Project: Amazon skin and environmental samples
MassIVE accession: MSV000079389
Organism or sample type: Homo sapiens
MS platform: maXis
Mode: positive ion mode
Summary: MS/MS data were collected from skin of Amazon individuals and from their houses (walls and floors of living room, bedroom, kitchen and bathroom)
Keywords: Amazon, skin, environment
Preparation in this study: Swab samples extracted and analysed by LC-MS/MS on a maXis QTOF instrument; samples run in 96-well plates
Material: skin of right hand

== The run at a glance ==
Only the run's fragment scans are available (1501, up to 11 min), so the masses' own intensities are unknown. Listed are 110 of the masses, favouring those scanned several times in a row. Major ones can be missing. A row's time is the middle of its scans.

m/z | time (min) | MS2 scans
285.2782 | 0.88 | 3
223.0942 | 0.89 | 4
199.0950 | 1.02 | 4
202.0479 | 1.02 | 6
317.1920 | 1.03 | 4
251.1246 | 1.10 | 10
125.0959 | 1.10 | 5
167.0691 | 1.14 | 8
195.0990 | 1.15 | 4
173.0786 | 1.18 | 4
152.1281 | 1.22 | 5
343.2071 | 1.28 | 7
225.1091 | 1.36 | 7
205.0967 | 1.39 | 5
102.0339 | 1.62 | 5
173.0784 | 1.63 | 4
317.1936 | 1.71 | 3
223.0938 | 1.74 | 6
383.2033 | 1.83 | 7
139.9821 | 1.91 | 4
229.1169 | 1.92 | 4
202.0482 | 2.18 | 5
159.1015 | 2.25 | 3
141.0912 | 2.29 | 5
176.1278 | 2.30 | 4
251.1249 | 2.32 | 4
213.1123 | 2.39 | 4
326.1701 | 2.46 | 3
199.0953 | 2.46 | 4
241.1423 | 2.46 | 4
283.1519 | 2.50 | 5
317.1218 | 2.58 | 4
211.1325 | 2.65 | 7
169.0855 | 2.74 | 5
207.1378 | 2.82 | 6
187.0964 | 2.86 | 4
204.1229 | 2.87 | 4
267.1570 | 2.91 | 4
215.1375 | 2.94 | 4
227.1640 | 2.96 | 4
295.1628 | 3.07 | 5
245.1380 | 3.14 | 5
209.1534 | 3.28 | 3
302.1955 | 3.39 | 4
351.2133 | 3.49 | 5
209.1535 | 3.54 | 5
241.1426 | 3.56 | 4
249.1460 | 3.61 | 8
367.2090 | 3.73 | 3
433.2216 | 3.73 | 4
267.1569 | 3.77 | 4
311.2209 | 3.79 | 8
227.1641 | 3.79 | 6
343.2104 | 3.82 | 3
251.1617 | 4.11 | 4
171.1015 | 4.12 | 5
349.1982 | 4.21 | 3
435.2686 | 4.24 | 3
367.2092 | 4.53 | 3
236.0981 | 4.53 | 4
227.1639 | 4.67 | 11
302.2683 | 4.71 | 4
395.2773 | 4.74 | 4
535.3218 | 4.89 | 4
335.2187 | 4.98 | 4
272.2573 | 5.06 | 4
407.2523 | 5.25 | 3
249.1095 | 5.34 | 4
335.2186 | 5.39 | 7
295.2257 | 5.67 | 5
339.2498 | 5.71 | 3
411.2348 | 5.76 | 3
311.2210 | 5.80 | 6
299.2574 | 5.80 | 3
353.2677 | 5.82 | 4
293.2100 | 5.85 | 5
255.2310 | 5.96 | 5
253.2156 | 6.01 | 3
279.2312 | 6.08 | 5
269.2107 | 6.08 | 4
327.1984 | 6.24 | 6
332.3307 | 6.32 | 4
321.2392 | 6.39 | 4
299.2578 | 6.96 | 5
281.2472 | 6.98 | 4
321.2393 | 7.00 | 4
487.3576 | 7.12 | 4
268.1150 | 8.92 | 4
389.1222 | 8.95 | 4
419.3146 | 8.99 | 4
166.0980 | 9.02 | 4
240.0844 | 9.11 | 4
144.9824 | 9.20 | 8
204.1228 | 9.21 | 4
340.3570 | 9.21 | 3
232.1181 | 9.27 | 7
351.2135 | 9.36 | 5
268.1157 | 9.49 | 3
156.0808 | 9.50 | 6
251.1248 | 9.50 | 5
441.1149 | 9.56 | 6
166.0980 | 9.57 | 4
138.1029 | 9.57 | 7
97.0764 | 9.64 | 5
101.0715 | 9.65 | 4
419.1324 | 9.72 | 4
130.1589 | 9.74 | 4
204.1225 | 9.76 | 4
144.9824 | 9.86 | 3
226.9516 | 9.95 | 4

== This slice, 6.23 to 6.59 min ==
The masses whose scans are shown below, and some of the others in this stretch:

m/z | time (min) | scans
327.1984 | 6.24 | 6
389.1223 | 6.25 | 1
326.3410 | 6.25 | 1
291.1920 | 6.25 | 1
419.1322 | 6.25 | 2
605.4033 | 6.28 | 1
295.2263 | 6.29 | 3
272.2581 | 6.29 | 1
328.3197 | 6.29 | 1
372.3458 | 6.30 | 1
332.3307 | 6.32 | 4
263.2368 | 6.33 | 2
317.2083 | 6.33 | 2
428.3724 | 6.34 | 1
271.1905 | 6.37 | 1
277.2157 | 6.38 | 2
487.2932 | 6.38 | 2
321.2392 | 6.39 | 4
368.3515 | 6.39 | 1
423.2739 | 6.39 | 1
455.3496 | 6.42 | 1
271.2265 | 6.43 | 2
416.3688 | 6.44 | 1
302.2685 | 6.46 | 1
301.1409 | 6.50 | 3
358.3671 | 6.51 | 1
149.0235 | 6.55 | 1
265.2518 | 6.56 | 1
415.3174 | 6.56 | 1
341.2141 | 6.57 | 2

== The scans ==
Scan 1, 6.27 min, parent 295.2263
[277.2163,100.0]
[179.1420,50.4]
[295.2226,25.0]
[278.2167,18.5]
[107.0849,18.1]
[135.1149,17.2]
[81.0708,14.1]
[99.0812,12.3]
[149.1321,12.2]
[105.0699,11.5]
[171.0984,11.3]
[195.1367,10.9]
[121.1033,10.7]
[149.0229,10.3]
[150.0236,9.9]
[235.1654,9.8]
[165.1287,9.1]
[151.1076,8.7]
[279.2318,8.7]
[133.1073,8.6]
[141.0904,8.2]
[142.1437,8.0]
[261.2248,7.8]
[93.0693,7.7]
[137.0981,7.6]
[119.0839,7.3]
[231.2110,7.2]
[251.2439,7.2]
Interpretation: The ion is C18H31O3+.
Peak assignments: 81.0708 = C6H9+; 93.0693 = C7H9+; 99.0812 = C6H11O+; 105.0699 = C8H9+; 107.0849 = C8H11+; 141.0904 = C8H13O2+; 149.1321 = C11H17+; 179.1420 = C12H19O+; 195.1367 = C12H19O2+; 231.2110 = C17H27+ (CH2O2 + H2O lost); 277.2163 = C18H29O2+ (H2O lost)

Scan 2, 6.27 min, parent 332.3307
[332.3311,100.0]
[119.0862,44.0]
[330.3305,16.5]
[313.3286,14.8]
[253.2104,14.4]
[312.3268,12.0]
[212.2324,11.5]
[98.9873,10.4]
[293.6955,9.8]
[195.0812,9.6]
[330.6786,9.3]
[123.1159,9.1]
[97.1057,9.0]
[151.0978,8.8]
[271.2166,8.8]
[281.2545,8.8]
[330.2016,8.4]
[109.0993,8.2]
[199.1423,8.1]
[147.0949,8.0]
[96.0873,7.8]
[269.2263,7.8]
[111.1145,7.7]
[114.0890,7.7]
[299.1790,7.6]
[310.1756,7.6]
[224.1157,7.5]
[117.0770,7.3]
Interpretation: The ion is C23H42N+. A better scan would help confirm this.

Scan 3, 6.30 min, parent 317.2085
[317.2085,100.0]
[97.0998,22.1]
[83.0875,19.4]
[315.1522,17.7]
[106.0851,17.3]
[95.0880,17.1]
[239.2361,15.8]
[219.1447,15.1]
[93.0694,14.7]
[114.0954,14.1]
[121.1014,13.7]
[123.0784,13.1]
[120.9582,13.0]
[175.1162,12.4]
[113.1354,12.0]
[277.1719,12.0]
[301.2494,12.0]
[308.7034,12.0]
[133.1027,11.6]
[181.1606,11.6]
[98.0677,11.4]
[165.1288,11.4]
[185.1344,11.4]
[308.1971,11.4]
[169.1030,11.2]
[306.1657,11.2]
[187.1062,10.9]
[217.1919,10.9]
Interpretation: Best ion formula, uncertain: C18H30NaO3+. This ion alone may not settle the call. Some main peaks are unassigned, so the spectrum may be mixed.

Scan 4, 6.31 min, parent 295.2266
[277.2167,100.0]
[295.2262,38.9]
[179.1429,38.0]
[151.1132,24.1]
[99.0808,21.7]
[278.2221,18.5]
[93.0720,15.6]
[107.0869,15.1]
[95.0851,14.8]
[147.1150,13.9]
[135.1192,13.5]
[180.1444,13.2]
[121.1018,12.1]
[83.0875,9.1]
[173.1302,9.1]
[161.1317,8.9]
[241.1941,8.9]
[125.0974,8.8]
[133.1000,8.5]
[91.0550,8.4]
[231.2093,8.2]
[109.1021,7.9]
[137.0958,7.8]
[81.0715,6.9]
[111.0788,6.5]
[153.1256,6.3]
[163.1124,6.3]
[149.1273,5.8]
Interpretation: C18H31O3+; most likely C18H30O3 as [M+H]+. No structure assigned. A better scan would help confirm this.
Peak assignments: 91.0550 = C7H7+; 95.0851 = C7H11+; 99.0808 = C6H11O+; 109.1021 = C8H13+; 121.1018 = C9H13+; 137.0958 = C9H13O+; 161.1317 = C12H17+; 163.1124 = C11H15O+; 179.1429 = C12H19O+; 231.2093 = C17H27+ (CH2O2 + H2O lost); 241.1941 = C18H25+ (3 H2O lost); 277.2167 = C18H29O2+ (H2O lost); 295.2262 = C18H31O3+ (precursor)

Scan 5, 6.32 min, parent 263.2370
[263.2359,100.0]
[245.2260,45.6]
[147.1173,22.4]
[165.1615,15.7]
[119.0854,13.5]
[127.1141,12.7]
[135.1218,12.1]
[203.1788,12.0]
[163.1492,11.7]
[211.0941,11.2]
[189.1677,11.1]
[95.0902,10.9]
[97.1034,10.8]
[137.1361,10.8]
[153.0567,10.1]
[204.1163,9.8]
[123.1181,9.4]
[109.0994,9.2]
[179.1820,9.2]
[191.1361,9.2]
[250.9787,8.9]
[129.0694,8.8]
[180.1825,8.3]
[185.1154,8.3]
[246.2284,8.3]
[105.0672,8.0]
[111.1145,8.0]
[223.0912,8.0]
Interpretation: The ion is C18H31O+.

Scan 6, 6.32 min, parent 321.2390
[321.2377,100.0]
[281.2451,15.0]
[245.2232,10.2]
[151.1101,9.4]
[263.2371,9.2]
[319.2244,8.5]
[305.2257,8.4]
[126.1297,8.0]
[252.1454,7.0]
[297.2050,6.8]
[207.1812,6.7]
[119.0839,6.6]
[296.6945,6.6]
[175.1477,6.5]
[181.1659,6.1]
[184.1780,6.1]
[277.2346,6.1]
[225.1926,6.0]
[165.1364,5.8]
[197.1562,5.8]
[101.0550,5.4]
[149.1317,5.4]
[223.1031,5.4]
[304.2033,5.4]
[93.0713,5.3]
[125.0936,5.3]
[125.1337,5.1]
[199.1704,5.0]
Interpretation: Best ion formula, uncertain: C18H34NaO3+. This ion alone may not settle the call.

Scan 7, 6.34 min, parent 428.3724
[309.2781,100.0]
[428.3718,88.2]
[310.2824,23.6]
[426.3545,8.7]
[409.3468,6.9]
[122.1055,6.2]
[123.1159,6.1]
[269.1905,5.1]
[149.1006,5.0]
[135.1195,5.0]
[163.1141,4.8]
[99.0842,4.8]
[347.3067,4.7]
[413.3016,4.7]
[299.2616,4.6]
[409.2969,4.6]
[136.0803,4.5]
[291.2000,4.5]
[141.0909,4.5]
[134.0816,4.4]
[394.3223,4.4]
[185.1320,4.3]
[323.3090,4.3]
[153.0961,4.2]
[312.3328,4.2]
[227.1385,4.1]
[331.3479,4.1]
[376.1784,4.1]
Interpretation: Best ion formula, uncertain: C25H50NO4+.
Peak assignments: 123.1159 = C9H15+; 134.0816 = C5H12NO3+; 141.0909 = C8H13O2+; 185.1320 = C14H17+; 309.2781 = C20H37O2+; 428.3718 = C25H50NO4+ (precursor)

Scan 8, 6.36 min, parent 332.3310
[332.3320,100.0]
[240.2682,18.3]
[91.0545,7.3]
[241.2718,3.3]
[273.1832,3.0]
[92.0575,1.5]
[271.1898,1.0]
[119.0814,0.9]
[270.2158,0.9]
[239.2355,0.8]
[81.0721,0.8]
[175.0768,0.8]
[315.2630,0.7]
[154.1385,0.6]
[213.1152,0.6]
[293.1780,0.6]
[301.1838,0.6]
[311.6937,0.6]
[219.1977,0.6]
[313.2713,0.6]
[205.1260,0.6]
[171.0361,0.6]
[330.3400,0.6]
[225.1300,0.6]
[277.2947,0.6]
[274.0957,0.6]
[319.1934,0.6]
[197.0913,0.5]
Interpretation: [M]+ of C23H42N; a weak lead is Benzyl-dimethyl-tetradecylammonium, CCCCCCCCCCCCCC[N+](C)(C)Cc1ccccc1 or something close to it. Likely class: Benzene and substituted derivatives. A better scan would help confirm this.
Peak assignments: 91.0545 = C7H7+; 240.2682 = C16H34N+ (C7H8 lost); 332.3320 = C23H42N+ (precursor)

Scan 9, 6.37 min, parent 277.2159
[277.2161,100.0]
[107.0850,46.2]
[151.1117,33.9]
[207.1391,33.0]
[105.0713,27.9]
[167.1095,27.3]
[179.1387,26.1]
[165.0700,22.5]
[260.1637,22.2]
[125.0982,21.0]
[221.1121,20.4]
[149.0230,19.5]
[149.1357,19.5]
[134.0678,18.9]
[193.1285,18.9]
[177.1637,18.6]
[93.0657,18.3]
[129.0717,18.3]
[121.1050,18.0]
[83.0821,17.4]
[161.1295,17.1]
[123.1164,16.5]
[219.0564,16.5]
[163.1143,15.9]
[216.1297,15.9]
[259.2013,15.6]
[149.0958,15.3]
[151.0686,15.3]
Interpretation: Best ion formula, uncertain: C18H29O2+. Some main peaks are unassigned, so the spectrum may be mixed.

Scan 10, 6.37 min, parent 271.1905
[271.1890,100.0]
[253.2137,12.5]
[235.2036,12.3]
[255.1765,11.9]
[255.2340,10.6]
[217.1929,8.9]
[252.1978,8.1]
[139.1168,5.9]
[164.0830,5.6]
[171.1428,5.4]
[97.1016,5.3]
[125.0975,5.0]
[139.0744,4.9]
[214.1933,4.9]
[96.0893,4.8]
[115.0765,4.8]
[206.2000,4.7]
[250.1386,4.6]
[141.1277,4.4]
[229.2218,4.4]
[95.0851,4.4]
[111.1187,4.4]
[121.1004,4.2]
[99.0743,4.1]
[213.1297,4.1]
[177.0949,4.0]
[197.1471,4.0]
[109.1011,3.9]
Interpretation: Best ion formula, uncertain: C15H27O4+. The call may need more than this one scan.

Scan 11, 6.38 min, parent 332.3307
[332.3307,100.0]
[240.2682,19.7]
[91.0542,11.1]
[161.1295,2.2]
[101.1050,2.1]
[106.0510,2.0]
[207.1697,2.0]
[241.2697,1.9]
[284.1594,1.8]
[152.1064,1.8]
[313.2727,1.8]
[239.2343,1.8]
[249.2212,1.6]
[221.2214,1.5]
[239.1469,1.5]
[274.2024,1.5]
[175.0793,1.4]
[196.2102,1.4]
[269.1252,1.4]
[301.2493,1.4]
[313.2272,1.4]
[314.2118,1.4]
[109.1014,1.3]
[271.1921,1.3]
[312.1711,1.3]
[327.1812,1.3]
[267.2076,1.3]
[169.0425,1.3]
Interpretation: [M]+ of C23H42N; a weak lead is Benzyl-dimethyl-tetradecylammonium, CCCCCCCCCCCCCC[N+](C)(C)Cc1ccccc1 or something close to it. Likely class: Benzene and substituted derivatives.
Peak assignments: 91.0542 = C7H7+; 109.1014 = C8H13+; 240.2682 = C16H34N+ (C7H8 lost); 332.3307 = C23H42N+ (precursor)

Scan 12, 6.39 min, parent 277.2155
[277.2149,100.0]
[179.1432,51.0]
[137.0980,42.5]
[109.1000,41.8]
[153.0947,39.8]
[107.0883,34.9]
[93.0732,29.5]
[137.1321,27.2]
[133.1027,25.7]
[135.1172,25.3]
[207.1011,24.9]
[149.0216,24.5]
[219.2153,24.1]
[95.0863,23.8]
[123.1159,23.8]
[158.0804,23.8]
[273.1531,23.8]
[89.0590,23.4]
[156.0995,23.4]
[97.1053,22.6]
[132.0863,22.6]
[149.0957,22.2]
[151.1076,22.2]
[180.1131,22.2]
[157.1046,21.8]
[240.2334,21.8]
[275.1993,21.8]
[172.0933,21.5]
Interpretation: Best ion formula, uncertain: C18H29O2+. Some main peaks are unassigned, so the spectrum may be mixed.

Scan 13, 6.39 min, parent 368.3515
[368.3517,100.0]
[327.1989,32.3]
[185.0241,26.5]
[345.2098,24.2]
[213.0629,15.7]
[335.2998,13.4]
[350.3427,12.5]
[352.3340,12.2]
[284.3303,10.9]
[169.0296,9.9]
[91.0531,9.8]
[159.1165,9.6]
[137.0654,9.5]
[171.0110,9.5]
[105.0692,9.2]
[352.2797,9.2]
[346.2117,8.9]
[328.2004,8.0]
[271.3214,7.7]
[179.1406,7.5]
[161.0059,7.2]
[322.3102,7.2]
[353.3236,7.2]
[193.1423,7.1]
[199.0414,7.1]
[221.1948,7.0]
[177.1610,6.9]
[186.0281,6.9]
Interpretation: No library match. No formula scored well. Precursor loses C2H6O to 322.3102. By mass alone: 159.1165 C12H15+, 105.0692 C8H9+.

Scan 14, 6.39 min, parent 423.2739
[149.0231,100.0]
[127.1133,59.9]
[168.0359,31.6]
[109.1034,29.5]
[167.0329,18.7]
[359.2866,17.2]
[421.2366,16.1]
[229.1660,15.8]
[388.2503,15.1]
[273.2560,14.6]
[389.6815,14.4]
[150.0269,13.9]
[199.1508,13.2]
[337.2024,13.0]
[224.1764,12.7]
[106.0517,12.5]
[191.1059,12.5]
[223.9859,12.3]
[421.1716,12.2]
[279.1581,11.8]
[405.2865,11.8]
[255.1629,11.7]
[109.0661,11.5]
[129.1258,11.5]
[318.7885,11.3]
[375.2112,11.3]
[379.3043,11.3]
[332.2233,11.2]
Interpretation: Best ion formula, uncertain: C24H39O6+. Some main peaks are unassigned, so the spectrum may be mixed.

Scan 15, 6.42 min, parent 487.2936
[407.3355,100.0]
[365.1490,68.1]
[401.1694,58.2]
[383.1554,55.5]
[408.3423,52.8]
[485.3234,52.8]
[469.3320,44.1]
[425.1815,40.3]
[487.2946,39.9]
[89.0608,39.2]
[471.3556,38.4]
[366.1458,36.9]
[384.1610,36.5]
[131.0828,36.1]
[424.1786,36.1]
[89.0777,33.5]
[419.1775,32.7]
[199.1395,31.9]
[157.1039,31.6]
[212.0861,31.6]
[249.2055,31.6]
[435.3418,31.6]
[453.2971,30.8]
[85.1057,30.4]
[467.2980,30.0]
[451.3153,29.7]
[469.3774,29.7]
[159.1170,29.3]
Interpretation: Best ion formula, uncertain: C22H47O9S+. A better scan would help confirm this. Some main peaks are unassigned, so the spectrum may be mixed.

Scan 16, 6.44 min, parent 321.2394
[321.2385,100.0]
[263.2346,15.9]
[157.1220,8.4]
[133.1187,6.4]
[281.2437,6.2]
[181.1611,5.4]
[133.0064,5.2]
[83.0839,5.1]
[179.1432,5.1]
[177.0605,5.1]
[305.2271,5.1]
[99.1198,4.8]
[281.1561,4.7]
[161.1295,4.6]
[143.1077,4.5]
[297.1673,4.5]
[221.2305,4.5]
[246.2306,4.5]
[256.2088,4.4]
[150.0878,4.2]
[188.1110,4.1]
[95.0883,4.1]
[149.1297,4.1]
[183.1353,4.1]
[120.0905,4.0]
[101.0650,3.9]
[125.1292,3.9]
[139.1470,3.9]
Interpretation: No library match. No formula scored well. By mass alone: 143.1077 C8H15O2+.

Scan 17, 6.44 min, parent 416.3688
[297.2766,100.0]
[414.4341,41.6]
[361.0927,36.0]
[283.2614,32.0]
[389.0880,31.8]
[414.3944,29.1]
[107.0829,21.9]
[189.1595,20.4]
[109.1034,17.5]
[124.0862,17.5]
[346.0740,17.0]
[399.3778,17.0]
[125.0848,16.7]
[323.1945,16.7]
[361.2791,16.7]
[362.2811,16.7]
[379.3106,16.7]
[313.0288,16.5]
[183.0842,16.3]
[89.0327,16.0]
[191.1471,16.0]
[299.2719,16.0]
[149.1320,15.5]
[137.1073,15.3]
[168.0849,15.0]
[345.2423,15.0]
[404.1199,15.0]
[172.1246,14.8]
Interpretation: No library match. No formula scored well. By mass alone: 149.1320 C11H17+, 137.1073 C8H13N2+, 124.0862 C6H10N3+.

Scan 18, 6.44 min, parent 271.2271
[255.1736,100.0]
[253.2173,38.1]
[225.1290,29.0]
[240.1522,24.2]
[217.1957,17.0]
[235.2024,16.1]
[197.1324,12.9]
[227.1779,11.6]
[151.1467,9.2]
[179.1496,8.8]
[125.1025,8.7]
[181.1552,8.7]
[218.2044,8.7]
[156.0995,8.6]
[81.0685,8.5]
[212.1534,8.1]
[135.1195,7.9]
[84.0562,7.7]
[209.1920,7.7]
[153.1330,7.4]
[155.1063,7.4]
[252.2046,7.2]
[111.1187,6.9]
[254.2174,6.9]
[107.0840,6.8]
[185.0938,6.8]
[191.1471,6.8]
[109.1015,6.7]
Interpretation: Best ion formula, uncertain: C16H31O3+. Some main peaks are unassigned, so the spectrum may be mixed.

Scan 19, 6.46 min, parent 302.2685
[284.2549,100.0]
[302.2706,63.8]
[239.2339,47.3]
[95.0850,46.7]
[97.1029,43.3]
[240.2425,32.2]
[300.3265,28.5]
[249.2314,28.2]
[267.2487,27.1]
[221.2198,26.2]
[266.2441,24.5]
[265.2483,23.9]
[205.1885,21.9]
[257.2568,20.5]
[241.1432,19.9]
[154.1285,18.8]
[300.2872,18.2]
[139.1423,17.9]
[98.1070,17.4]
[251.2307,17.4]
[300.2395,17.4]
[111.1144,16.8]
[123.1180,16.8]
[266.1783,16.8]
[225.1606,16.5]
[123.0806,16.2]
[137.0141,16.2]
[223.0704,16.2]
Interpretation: Best ion formula, uncertain: C17H36NO3+. A better scan would help confirm this. Some main peaks are unassigned, so the spectrum may be mixed.

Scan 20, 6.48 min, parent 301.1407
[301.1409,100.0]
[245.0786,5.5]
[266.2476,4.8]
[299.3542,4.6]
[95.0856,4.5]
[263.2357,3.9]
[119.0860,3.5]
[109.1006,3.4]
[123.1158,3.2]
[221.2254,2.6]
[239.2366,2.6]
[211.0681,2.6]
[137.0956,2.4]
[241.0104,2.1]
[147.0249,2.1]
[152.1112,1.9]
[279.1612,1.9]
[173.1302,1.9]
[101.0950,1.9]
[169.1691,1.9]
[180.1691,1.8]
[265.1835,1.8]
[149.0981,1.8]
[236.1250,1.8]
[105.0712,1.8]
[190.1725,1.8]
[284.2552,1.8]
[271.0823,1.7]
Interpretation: Best ion formula, uncertain: C16H22NaO4+.

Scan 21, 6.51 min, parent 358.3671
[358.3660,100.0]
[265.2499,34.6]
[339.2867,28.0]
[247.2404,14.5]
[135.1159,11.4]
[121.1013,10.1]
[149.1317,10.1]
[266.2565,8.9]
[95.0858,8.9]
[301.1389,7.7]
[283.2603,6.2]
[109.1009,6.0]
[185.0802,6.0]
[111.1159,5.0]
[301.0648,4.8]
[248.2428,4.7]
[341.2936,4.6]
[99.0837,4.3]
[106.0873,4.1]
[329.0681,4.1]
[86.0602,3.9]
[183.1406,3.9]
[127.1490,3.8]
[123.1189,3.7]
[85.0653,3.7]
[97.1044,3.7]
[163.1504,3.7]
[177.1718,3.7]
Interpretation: Best ion formula, uncertain: C22H48NO2+. A better scan would help confirm this.

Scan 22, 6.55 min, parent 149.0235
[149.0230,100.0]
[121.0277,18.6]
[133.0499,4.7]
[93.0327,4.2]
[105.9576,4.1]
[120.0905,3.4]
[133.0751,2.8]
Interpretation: The ion is C8H5O3+.
Peak assignments: 93.0327 = C6H5O+ (C2O2 lost); 121.0277 = C7H5O2+ (CO lost); 149.0230 = C8H5O3+ (precursor)

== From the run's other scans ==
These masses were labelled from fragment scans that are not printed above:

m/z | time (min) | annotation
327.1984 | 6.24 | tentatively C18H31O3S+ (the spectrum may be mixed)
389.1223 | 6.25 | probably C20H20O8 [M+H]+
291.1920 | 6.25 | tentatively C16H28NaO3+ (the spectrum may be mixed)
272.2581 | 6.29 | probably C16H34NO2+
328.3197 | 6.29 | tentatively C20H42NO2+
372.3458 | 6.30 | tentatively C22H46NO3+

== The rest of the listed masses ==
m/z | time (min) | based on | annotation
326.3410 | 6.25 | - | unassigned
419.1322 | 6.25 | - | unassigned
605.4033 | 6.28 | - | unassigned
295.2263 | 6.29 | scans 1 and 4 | probably C18H30O3 [M+H]+
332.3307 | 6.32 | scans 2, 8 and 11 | tentatively Benzyl-dimethyl-tetradecylammonium or an isomer, C23H42N [M]+, usually a lab contaminant
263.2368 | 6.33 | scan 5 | probably C18H31O+
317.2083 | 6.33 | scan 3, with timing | probably [M+Na]+ of the molecule that gives 295.2263 (C18H30O3)
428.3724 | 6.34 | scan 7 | tentatively C25H50NO4+
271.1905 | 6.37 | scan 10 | tentatively C15H27O4+
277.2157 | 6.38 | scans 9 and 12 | tentatively C18H29O2+ (the spectrum may be mixed)
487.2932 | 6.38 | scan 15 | tentatively C22H47O9S+ (the spectrum may be mixed)
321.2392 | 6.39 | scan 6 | tentatively C18H34NaO3+
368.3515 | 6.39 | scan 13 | unassigned
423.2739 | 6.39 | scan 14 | tentatively C24H39O6+ (the spectrum may be mixed)
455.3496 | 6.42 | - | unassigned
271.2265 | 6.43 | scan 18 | tentatively C16H31O3+ (the spectrum may be mixed)
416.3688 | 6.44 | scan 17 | unassigned
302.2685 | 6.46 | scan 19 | tentatively C17H36NO3+ (the spectrum may be mixed)
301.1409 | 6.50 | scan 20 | tentatively C16H22NaO4+
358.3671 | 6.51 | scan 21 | tentatively C22H48NO2+
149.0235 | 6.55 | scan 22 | C8H5O3+
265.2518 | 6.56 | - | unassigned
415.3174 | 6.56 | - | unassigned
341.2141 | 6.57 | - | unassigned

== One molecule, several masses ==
- At 6.29 min, 2 masses probably come from one molecule, C18H30O3: 295.2263 [M+H]+ and 317.2083 [M+Na]+.